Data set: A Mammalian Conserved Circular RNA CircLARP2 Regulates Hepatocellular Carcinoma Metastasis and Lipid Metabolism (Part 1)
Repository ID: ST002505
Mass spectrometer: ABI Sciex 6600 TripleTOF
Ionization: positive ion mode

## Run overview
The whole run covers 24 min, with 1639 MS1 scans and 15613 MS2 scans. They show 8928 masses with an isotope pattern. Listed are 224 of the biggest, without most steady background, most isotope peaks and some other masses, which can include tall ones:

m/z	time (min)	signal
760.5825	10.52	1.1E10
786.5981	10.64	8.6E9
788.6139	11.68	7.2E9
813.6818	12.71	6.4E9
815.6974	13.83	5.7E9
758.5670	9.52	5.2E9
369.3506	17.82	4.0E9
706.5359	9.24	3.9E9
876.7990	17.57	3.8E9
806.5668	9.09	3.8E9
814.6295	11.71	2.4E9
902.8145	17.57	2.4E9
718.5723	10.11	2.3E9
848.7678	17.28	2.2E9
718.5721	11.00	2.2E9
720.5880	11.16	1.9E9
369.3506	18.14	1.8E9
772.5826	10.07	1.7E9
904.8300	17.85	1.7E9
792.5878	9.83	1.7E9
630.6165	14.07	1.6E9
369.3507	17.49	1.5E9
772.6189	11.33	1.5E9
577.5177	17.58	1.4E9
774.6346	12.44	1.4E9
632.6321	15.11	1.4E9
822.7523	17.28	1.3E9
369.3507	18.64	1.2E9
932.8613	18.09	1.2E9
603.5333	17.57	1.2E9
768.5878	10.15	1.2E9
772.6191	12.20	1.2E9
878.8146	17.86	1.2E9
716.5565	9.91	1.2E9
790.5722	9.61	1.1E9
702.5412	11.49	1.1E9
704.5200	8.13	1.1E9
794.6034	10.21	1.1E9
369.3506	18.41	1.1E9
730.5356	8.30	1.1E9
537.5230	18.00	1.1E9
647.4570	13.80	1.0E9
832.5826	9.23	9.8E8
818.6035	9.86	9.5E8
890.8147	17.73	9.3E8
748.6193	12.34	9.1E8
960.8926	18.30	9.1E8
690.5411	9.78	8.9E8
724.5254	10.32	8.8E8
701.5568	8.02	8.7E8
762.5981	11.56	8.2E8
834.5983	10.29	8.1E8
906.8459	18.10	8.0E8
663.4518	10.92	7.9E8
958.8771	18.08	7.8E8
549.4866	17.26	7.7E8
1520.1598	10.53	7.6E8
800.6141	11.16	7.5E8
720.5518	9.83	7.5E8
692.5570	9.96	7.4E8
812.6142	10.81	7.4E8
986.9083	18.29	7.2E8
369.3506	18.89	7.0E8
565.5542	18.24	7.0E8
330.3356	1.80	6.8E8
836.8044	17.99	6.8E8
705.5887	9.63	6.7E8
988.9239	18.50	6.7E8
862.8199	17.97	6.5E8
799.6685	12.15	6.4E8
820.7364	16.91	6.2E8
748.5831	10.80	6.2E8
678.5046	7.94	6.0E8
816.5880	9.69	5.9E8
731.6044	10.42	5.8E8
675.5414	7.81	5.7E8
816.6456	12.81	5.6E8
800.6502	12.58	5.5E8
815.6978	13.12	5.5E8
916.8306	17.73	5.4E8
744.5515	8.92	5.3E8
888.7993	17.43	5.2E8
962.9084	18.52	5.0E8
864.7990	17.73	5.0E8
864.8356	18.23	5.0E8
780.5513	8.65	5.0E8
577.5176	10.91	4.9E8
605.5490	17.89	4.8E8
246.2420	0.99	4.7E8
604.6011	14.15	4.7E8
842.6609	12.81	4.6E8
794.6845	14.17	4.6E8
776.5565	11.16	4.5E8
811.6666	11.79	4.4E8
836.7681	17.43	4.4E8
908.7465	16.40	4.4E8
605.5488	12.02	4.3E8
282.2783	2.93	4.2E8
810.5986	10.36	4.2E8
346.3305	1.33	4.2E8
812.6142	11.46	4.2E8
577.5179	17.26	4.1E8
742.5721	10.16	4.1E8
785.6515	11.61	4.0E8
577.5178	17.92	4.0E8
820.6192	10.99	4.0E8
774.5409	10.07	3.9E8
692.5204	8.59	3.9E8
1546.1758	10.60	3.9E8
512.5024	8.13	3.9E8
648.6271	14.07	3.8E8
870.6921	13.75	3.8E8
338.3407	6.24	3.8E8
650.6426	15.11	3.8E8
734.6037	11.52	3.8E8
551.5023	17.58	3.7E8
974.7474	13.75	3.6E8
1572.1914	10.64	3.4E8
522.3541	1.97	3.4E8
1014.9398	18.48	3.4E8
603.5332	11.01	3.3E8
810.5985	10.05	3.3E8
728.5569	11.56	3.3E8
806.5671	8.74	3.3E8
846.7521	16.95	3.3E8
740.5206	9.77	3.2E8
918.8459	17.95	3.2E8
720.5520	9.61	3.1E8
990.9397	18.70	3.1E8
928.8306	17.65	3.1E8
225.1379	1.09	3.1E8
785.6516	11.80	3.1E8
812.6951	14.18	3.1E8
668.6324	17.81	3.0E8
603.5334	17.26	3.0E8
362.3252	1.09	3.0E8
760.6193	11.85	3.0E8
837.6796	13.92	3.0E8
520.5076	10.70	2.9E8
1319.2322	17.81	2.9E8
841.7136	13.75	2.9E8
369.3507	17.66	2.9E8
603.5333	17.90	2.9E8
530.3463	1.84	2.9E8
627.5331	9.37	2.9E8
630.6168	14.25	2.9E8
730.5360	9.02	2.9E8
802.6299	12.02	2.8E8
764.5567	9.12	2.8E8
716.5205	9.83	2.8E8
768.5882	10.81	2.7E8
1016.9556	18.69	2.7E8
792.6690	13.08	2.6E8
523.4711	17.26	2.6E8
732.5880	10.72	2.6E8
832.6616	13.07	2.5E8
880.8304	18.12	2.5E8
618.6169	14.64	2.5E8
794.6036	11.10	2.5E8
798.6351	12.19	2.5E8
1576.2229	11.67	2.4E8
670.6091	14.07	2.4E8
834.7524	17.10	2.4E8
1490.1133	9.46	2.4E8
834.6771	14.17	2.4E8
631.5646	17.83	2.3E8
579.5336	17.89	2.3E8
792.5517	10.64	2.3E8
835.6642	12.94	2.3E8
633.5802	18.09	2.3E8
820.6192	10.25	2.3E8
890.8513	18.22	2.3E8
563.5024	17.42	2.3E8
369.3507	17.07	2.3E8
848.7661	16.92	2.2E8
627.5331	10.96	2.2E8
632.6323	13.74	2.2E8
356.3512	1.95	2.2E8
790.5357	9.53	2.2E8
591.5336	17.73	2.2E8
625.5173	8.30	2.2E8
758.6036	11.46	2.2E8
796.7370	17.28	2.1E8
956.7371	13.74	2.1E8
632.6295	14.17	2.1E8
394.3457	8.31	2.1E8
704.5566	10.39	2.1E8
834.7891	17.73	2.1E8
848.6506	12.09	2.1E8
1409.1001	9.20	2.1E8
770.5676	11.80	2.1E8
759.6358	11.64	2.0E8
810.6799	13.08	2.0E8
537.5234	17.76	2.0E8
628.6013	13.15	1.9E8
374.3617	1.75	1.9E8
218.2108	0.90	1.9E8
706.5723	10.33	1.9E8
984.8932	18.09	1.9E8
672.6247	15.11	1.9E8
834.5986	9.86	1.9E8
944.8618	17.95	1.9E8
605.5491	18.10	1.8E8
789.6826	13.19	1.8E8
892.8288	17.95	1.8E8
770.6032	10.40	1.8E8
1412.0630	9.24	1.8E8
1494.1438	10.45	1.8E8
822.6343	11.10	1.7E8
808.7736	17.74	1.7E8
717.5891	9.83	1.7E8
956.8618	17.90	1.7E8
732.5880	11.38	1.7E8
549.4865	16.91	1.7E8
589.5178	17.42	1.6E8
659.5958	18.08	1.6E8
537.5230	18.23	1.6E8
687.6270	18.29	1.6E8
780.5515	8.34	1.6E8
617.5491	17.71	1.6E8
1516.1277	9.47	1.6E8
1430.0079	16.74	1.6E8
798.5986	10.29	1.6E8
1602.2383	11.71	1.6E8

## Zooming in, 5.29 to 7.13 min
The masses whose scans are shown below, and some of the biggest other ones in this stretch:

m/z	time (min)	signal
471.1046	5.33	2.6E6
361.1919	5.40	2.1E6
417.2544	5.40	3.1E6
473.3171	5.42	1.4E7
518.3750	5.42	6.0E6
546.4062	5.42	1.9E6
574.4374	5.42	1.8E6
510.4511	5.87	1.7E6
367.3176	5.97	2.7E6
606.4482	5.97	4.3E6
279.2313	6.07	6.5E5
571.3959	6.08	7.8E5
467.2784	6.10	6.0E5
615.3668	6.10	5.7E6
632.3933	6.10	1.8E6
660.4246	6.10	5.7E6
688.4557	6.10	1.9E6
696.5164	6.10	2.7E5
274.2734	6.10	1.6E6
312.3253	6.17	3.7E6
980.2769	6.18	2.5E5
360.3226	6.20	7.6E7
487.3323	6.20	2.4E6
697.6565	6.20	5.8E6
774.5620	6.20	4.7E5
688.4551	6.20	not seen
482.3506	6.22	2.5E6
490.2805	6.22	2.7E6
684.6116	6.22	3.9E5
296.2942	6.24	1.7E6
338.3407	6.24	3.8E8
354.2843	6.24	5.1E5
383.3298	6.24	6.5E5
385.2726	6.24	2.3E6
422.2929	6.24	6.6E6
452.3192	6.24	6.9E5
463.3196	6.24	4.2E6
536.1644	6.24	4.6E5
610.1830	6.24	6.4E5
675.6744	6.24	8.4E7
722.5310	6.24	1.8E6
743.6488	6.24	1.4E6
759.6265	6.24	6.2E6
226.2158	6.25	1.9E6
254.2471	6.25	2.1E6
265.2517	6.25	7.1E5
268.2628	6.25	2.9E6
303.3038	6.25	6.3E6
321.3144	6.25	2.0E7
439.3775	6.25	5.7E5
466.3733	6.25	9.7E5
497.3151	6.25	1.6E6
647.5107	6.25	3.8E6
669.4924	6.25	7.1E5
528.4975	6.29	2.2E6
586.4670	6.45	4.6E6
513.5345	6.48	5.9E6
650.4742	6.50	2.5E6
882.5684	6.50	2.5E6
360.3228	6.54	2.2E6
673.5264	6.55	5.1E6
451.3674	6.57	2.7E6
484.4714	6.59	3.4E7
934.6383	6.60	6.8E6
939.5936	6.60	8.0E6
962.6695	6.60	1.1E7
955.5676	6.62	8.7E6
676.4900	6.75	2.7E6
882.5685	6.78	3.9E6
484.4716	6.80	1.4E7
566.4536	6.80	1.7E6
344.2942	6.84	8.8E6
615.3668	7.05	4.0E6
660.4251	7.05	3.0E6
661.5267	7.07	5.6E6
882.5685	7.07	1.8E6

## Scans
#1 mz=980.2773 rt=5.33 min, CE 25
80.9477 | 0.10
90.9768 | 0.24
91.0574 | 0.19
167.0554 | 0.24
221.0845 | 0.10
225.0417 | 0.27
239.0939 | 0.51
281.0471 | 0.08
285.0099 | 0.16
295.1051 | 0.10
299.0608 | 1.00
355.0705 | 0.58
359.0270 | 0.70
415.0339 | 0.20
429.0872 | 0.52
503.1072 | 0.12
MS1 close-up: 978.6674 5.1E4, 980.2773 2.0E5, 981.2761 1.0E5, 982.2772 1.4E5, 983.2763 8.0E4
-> Likely siloxane background ion. Estimated probability 0.95.

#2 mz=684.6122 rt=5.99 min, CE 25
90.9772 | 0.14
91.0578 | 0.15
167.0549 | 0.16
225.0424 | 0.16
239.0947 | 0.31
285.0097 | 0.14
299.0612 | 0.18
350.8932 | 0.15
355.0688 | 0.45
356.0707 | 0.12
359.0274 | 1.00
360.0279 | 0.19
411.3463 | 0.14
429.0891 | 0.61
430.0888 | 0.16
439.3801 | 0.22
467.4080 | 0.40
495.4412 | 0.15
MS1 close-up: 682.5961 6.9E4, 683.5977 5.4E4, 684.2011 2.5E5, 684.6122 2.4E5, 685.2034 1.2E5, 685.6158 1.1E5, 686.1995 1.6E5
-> Likely siloxane background ion. Estimated probability 0.95. The spectrum may be mixed.

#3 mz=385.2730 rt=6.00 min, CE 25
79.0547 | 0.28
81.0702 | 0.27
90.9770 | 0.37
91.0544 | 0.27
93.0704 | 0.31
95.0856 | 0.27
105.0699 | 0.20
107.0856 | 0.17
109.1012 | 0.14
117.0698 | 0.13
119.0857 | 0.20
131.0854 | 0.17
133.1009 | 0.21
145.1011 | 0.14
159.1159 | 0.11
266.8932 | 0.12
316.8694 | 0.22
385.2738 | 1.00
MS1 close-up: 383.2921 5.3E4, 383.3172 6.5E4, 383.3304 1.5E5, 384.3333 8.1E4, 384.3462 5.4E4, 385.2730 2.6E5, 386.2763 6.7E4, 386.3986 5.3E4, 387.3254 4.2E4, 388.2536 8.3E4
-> Ion formula C25H37O3+; adduct and structure open. Estimated probability 1.00.
Assigned peaks: 385.2738 C25H37O3+ (precursor); 159.1159 C12H15+; 145.1011 C11H13+; 133.1009 C10H13+; 131.0854 C10H11+; 119.0857 C9H11+; 117.0698 C9H9+; 109.1012 C8H13+; 107.0856 C8H11+; 105.0699 C8H9+; 95.0856 C7H11+; 93.0704 C7H9+; 91.0544 C7H7+; 81.0702 C6H9+; 79.0547 C6H7+

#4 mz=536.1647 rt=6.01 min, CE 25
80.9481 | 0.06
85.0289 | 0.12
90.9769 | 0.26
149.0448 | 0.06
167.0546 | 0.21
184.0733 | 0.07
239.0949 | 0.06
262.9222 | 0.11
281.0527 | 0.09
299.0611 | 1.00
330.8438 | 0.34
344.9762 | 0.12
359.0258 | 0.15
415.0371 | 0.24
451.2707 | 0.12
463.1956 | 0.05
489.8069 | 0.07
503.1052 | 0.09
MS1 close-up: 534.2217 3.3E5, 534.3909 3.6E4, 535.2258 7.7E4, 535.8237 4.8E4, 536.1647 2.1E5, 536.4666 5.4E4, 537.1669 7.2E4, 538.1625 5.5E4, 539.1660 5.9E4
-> Likely siloxane background ion. Estimated probability 0.95.

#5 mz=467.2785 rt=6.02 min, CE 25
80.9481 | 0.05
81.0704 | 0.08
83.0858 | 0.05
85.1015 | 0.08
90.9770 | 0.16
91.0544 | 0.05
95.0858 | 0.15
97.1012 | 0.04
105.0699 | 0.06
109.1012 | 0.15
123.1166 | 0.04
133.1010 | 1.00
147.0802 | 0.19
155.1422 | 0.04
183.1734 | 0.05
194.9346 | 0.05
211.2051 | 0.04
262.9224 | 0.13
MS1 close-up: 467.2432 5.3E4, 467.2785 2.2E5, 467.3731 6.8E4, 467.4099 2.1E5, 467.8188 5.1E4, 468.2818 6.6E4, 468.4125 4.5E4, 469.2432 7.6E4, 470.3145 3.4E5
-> Candidate ion formulas, none certain: C29H39O5+ 0.69. Under C29H39O5+: assigned product ions: 211.2051 C14H27O+, 155.1422 C10H19O+, 147.0802 C10H11O+, 133.1010 C10H13+, 109.1012 C8H13+, 105.0699 C8H9+, 95.0858 C7H11+, 91.0544 C7H7+, 85.1015 C6H13+, 83.0858 C6H11+, 81.0704 C6H9+. The spectrum may be mixed.

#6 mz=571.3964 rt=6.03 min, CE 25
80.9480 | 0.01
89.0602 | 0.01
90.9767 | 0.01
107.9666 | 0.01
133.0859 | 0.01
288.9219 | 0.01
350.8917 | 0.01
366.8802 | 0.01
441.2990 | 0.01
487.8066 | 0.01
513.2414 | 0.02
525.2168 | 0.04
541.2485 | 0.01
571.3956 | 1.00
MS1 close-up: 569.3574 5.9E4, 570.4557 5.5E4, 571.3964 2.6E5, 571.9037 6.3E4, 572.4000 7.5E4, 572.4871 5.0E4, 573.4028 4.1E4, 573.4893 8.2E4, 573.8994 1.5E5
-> Low-mass fragments fit 133.0859 C6H13O3+, 89.0602 C4H9O2+. Commonly read as 133.0859 (polyethylene glycol unit), 89.0602 (polyethylene glycol unit), though other structures fit.

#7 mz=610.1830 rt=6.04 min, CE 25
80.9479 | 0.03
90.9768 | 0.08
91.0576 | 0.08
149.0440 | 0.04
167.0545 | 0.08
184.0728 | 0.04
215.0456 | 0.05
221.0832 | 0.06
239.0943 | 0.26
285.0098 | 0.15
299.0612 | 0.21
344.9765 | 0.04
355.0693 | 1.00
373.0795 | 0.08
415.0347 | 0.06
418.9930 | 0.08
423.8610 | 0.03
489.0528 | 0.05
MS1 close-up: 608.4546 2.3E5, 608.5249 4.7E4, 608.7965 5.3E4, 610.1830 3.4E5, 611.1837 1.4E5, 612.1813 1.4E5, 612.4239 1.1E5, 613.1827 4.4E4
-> Likely siloxane background ion. Estimated probability 0.95.

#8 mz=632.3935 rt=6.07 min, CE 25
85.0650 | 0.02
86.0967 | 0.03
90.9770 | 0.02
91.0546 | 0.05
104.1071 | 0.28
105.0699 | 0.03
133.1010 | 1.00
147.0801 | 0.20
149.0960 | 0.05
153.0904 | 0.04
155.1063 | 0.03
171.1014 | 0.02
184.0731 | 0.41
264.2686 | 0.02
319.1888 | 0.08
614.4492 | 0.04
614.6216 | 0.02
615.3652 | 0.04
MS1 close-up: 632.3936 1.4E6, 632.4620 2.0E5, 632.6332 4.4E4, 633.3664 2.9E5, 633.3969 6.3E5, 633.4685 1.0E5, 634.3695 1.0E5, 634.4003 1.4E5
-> Candidate ion formulas, none certain: C39H54NO6+ 0.86. Under C39H54NO6+: fragment formulas: 149.0960 C10H13O+, 147.0801 C10H11O+, 133.1010 C10H13+, 91.0546 C7H7+.

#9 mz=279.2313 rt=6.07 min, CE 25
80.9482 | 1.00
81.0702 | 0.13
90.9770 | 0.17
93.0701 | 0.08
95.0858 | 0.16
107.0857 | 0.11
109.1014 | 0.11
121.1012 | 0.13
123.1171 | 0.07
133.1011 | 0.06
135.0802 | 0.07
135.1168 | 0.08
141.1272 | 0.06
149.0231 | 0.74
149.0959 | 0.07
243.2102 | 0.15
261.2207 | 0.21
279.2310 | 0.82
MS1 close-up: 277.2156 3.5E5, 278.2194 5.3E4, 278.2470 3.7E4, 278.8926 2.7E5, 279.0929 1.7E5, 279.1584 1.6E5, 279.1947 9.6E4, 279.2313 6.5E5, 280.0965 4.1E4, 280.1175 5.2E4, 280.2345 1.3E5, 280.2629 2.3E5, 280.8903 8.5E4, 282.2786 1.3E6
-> Ion formula C18H31O2+; adduct and structure open. The spectrum may be mixed.

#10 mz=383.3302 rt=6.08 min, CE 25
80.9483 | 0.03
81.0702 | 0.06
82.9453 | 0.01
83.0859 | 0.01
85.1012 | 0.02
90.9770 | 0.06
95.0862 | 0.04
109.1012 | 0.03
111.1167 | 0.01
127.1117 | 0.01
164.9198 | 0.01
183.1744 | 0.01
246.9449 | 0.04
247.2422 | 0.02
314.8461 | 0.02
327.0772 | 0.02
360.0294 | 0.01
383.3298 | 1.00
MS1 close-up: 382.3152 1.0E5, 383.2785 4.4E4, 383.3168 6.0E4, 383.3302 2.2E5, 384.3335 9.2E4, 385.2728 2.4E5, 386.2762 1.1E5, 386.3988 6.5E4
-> Best ion formula, uncertain: C27H43O+. This spectrum alone may not be enough to confirm it. Estimated probability 0.81.
Possible structures (probability): 0.37 3,5-cholestadien-7-one, CC(C)CCCC(C)C1CCC2C3C(=O)C=C4C=CCCC4(C)C3CCC12C as [M+H]+; 0.09 CC(C)CCCC(C)C1CCC2C3=CC=C4CC(=O)CCC4(C)C3CCC21C as [M+H]+; 0.03 7-Oxocholesterol, CC(C)CCCC(C)C1CCC2C3C(=O)C=C4CC(O)CCC4(C)C3CCC12C as [M+H-H2O]+; 0.03 CC(C)CCCC(C)C1CCC2C3C(C=O)=C4C=CCCC4(C)C3CCC12C as [M+H]+; 0.48 something else
Assigned peaks: 383.3298 C27H43O+ (precursor); 247.2422 C18H31+; 183.1744 C12H23O+; 127.1117 C8H15O+; 111.1167 C8H15+; 109.1012 C8H13+; 95.0862 C7H11+; 85.1012 C6H13+; 83.0859 C6H11+; 81.0702 C6H9+

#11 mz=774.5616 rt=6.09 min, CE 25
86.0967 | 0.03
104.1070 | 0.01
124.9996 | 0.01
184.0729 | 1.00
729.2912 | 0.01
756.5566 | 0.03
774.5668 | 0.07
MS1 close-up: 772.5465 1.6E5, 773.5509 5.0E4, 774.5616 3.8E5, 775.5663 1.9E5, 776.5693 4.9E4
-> Probably PC 34:2;O, C42H80NO9P, as [M+H]+. Estimated probability 0.86.
Assigned peaks: 774.5668 C42H81NO9P+ (precursor); 184.0729 C5H15NO4P+

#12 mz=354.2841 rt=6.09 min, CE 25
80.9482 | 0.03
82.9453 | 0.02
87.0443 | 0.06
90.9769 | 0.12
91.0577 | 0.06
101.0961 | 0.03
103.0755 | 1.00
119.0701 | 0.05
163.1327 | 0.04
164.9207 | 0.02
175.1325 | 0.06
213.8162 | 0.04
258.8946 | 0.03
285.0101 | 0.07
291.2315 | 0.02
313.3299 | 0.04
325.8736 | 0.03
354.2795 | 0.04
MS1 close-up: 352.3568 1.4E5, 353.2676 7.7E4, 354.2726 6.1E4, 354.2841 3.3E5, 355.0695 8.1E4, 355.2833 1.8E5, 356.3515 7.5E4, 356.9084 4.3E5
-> Best ion formula, uncertain: C17H40NO6+. Estimated probability 0.67.
Possible structures for C17H36O6 [M+NH4]+ (probability): 0.33 CCCCOCCOCCOCOCCOCCOCCCC; 0.67 something else
Assigned peaks: 175.1325 C9H19O3+; 163.1327 C8H19O3+; 119.0701 C5H11O3+; 103.0755 C5H11O2+; 87.0443 C4H7O2+

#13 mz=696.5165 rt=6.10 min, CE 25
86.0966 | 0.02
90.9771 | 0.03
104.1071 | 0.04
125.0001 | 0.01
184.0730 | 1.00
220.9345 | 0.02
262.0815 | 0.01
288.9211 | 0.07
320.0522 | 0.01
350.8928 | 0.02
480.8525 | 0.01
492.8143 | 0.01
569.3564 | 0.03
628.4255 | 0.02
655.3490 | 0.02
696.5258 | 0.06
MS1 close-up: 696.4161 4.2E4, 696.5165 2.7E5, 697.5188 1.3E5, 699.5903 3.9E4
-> Candidate ion formulas, none certain: C36H75NO9P+ 0.38.

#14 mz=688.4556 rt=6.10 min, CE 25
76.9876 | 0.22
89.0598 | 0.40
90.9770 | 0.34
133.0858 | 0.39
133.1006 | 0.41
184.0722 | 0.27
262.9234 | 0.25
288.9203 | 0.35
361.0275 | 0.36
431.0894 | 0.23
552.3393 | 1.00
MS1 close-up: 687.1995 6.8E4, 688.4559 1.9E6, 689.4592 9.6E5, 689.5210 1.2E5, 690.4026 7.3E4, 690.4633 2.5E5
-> Low-mass fragments fit 133.0858 C6H13O3+, 89.0598 C4H9O2+. Commonly read as 133.0858 (polyethylene glycol unit), 89.0598 (polyethylene glycol unit), though other structures fit.

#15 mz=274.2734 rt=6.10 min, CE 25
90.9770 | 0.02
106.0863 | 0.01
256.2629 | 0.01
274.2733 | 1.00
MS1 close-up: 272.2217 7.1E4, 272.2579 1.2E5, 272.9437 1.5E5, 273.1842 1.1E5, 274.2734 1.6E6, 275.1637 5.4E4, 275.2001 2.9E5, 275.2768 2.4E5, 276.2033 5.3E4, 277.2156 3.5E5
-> Ion formula C16H36NO2+; adduct and structure open. Estimated probability 0.93.
Possible structures (probability): 0.09 Palmitic acid, CCCCCCCCCCCCCCCC(=O)O as [M+NH4]+; 0.08 Lauryldiethanolamine, CCCCCCCCCCCCN(CCO)CCO as [M+H]+; 0.83 something else
Assigned peaks: 274.2733 C16H36NO2+ (precursor); 256.2629 C16H34NO+ loss of H2O; 106.0863 C4H12NO2+

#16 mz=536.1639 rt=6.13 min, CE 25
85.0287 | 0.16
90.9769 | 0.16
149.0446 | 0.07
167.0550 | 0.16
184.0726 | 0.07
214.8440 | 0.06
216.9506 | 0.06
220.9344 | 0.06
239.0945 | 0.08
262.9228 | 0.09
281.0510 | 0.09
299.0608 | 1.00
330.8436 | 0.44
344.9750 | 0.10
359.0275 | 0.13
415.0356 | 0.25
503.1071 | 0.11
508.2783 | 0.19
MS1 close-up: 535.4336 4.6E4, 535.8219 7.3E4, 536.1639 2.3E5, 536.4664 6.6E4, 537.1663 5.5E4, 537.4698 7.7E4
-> Likely siloxane background ion. Estimated probability 0.95.

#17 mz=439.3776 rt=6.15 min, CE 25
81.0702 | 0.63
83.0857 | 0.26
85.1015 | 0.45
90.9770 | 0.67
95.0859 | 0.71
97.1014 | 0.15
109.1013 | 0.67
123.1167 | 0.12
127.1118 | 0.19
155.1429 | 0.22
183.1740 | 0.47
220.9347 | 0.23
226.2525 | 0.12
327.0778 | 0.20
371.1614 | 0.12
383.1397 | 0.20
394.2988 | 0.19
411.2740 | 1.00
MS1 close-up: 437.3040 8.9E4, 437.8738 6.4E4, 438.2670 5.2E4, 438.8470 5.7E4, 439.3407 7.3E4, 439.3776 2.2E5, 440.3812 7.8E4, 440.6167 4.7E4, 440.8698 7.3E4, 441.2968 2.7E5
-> Low-mass fragments fit 155.1429 C10H19O+, 127.1118 C8H15O+, 123.1167 C9H15+, 109.1013 C8H13+, 97.1014 C7H13+, 95.0859 C7H11+, 85.1015 C6H13+, 83.0857 C6H11+, 81.0702 C6H9+.

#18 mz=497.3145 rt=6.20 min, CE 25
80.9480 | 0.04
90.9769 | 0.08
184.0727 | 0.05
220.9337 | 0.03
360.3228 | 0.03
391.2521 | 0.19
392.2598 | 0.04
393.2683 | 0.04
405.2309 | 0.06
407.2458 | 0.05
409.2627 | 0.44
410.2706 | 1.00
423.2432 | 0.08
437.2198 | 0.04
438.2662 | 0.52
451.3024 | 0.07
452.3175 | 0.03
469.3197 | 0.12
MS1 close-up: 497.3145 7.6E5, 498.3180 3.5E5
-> Candidate ion formulas, none certain: C24H51O6P2+ 0.43.

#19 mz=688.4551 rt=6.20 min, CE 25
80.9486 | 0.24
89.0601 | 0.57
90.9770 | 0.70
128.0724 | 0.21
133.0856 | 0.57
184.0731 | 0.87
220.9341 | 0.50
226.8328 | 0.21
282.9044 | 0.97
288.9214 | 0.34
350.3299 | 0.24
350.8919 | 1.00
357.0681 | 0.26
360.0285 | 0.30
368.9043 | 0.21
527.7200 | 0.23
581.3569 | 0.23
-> Low-mass fragments fit 133.0856 C6H13O3+, 89.0601 C4H9O2+. Commonly read as 133.0856 (polyethylene glycol unit), 89.0601 (polyethylene glycol unit), though other structures fit.

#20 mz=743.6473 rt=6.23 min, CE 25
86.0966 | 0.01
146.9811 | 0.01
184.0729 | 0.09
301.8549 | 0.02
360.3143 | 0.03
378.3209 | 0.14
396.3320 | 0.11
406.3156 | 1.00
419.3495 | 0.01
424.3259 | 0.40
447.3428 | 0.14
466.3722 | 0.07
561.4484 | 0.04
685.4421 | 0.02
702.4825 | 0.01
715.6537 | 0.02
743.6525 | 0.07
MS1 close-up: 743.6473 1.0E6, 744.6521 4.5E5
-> Candidate ion formulas, none certain: C43H87N2O7+ 0.14.

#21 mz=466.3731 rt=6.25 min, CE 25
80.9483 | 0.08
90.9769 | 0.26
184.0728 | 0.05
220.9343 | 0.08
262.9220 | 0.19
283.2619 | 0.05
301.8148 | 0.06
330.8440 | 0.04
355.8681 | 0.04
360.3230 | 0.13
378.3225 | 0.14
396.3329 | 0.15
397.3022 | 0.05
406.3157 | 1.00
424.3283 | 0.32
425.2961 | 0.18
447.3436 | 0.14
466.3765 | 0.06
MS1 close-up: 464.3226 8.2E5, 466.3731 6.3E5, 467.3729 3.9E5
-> Mass differences fit C3H6 to 424.3283.

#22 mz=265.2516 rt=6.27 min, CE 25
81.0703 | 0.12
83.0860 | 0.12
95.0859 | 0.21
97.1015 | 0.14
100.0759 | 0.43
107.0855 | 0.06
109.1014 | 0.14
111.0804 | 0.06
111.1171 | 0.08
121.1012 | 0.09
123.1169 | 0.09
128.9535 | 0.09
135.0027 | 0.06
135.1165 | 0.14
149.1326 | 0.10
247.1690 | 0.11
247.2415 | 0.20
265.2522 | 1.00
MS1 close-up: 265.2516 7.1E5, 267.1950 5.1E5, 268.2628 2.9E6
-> Ion formula C18H33O+; adduct and structure open. Estimated probability 1.00.
Assigned peaks: 265.2522 C18H33O+ (precursor); 247.2415 C18H31+ loss of H2O; 149.1326 C11H17+; 135.1165 C10H15+; 123.1169 C9H15+; 121.1012 C9H13+; 111.1171 C8H15+; 111.0804 C7H11O+; 109.1014 C8H13+; 107.0855 C8H11+; 97.1015 C7H13+; 95.0859 C7H11+; 83.0860 C6H11+; 81.0703 C6H9+

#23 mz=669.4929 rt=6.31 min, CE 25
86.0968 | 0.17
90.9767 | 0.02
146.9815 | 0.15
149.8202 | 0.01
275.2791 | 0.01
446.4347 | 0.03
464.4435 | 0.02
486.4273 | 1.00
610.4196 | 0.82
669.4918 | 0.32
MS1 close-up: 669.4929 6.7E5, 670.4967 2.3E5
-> A weak lead: SM 30:1;O2, C35H71N2O6P, [M+Na]+. Estimated probability 0.54.
Assigned peaks: 669.4918 C35H71N2NaO6P+ (precursor); 610.4196 C32H62NNaO6P+ loss of C3H9N; 486.4273 C30H57NNaO2+; 146.9815 C2H5NaO4P+; 86.0968 C5H12N+

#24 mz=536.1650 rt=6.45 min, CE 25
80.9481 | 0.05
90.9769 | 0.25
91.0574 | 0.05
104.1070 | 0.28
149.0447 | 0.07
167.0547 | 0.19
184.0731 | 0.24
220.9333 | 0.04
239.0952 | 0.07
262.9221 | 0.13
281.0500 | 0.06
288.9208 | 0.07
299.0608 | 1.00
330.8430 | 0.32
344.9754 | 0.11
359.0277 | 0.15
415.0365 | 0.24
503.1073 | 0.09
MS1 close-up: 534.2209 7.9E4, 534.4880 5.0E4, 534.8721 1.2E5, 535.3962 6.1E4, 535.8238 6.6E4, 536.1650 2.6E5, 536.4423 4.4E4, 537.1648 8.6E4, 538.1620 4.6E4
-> Likely siloxane background ion. Estimated probability 0.95.

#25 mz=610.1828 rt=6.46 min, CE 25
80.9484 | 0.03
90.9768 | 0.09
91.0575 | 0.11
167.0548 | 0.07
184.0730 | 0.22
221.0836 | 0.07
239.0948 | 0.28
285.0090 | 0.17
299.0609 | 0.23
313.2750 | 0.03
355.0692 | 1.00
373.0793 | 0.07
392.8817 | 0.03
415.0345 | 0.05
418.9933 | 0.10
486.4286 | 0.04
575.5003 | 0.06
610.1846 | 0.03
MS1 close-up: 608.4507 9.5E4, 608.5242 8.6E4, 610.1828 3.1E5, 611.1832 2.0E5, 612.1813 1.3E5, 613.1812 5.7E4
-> Likely siloxane background ion. Estimated probability 0.95.

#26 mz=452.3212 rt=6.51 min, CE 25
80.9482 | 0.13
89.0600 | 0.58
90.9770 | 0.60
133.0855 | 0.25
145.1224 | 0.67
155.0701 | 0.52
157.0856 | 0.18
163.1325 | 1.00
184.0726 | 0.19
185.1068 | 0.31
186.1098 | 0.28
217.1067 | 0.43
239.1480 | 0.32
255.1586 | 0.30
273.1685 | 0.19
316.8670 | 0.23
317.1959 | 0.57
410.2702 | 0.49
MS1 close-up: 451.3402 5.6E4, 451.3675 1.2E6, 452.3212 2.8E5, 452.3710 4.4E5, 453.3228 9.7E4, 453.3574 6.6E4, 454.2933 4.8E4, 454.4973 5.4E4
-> Likely Bis[2-(2-butoxyethoxy)ethyl] hexandioate, CCCCOCCOCCOC(=O)CCCCC(=O)OCCOCCOCCCC or a close isomer (C22H42O8, [M+NH4]+). Estimated probability 0.87. The spectrum may be mixed.
Possible structures for C22H42O8 [M+NH4]+ (probability): 0.33 Bis[2-(2-butoxyethoxy)ethyl] hexandioate, CCCCOCCOCCOC(=O)CCCCC(=O)OCCOCCOCCCC; 0.04 bis[2-(2-butoxyethoxy)ethyl] 2-propylpropanedioate, CCCCOCCOCCOC(=O)C(CCC)C(=O)OCCOCCOCCCC; 0.04 bis[2-[2-(2-methylpropoxy)ethoxy]ethyl] hexanedioate, CC(C)COCCOCCOC(=O)CCCCC(=O)OCCOCCOCC(C)C; 0.03 bis[2-(2-butoxyethoxy)ethyl] 3-methylpentanedioate, CCCCOCCOCCOC(=O)CC(C)CC(=O)OCCOCCOCCCC; 0.56 something else
Assigned peaks: 217.1067 C10H17O5+; 163.1325 C8H19O3+; 157.0856 C8H13O3+; 155.0701 C8H11O3+; 145.1224 C8H17O2+; 133.0855 C6H13O3+; 89.0600 C4H9O2+

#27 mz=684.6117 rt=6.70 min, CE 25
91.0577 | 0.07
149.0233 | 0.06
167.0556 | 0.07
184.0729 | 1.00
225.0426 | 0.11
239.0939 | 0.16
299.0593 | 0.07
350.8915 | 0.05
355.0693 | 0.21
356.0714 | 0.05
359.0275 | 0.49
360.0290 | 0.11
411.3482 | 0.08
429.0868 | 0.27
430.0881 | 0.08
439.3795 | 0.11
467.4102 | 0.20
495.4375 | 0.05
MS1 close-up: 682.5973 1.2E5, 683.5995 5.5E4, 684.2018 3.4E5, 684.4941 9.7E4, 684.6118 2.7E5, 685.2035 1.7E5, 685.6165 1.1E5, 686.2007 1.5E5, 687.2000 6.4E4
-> Likely siloxane background ion. Estimated probability 0.95. The spectrum may be mixed.

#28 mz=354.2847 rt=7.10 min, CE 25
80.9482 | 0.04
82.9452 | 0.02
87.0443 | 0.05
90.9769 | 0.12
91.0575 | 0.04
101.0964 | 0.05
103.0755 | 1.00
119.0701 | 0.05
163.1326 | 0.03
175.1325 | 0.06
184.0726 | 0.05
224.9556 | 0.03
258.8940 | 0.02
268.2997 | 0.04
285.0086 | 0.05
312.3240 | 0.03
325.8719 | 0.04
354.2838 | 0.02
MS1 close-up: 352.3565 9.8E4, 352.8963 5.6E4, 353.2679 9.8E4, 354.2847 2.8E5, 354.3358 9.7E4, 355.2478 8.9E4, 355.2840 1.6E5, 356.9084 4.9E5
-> Best ion formula, uncertain: C17H40NO6+. Estimated probability 0.67.
Possible structures for C17H36O6 [M+NH4]+ (probability): 0.33 CCCCOCCOCCOCOCCOCCOCCCC; 0.67 something else
Assigned peaks: 354.2838 C17H40NO6+ (precursor); 175.1325 C9H19O3+; 119.0701 C5H11O3+; 103.0755 C5H11O2+; 101.0964 C6H13O+; 87.0443 C4H7O2+

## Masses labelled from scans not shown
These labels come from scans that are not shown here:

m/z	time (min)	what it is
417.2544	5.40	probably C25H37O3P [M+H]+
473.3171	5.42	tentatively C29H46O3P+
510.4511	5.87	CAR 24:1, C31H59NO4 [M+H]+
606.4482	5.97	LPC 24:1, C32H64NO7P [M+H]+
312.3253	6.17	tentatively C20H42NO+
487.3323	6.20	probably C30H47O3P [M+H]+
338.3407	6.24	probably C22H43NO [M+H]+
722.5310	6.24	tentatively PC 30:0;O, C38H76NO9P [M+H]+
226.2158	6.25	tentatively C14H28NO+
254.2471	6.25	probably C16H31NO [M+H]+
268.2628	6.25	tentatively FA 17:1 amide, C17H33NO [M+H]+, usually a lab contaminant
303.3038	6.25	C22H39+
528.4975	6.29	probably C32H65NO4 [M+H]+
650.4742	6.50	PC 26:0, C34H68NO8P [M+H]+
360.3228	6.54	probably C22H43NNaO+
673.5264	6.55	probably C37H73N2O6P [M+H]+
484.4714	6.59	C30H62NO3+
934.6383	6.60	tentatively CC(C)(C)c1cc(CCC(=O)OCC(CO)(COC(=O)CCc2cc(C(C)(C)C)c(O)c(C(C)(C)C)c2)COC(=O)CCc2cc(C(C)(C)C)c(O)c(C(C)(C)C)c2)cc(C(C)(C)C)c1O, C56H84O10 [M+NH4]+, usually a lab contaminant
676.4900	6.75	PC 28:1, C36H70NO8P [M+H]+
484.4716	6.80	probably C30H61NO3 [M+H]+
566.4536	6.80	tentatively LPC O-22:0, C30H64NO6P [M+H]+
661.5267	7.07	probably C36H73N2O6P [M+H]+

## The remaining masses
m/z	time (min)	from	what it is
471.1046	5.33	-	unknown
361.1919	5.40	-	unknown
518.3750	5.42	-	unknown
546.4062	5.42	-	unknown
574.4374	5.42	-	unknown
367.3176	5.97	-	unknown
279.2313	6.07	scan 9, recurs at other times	probably C18H31O2+ (the spectrum may be mixed) (perhaps background, or a peak's tail)
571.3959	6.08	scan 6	unknown
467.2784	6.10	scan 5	unknown
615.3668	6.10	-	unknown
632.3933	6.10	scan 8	unknown
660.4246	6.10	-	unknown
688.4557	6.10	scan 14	unknown
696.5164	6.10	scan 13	unknown
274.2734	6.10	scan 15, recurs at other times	C16H36NO2+ (perhaps background, or a peak's tail)
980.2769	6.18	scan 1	probably a siloxane background ion
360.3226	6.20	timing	probably [M+Na]+ of the molecule that gives 338.3407 (C22H43NO)
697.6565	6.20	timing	probably [2M+Na]+ of the molecule that gives 338.3407 (C22H43NO)
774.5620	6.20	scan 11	likely PC 34:2;O, C42H80NO9P [M+H]+
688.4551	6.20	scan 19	unknown
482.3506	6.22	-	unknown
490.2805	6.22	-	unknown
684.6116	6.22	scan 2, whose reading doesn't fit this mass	unknown
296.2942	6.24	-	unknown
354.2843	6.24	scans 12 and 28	tentatively C17H40NO6+
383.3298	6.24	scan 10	tentatively C27H43O+
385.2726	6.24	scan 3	C25H37O3+
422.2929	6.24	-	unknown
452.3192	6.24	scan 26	likely Bis[2-(2-butoxyethoxy)ethyl] hexandioate or an isomer, C22H42O8 [M+NH4]+ (the spectrum may be mixed), usually a lab contaminant
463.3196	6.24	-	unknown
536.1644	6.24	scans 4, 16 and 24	probably a siloxane background ion
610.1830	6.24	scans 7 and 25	probably a siloxane background ion
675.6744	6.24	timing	probably [2M+H]+ of the molecule that gives 338.3407 (C22H43NO)
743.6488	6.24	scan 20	unknown
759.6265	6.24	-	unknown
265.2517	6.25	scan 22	C18H33O+
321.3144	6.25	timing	probably [M+H-NH3]+ of the molecule that gives 338.3407 (C22H43NO)
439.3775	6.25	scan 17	unknown
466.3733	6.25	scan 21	unknown
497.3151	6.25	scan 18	unknown
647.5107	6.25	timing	probably [M+H]+ of the molecule that gives 669.4924 (tentatively SM 30:1;O2)
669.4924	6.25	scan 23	tentatively SM 30:1;O2, C35H71N2O6P [M+Na]+
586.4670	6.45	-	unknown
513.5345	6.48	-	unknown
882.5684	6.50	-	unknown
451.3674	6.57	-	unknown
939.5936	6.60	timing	probably [M+Na]+ of the molecule that gives 934.6383 (C56H84O10), usually a lab contaminant
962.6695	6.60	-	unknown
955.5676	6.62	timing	probably [M+K]+ of the molecule that gives 934.6383 (C56H84O10), usually a lab contaminant
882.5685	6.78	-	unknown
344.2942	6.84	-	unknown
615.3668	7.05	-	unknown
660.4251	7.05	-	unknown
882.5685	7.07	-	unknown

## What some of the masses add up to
- At 6.24 min, 5 masses probably come from one molecule, C22H43NO: 338.3407 [M+H]+, 360.3226 [M+Na]+, 675.6744 [2M+H]+, 697.6565 [2M+Na]+ and 321.3144 [M+H-NH3]+.
- At 6.25 min, 2 masses probably come from one molecule, tentatively SM 30:1;O2 (C35H71N2O6P): 669.4924 [M+Na]+ and 647.5107 [M+H]+.
- At 6.60 min, 3 masses probably come from one molecule, tentatively CC(C)(C)c1cc(CCC(=O)OCC(CO)(COC(=O)CCc2cc(C(C)(C)C)c(O)c(C(C)(C)C)c2)COC(=O)CCc2cc(C(C)(C)C)c(O)c(C(C)(C)C)c2)cc(C(C)(C)C)c1O (C56H84O10), usually a lab contaminant: 934.6383 [M+NH4]+, 939.5936 [M+Na]+ and 955.5676 [M+K]+.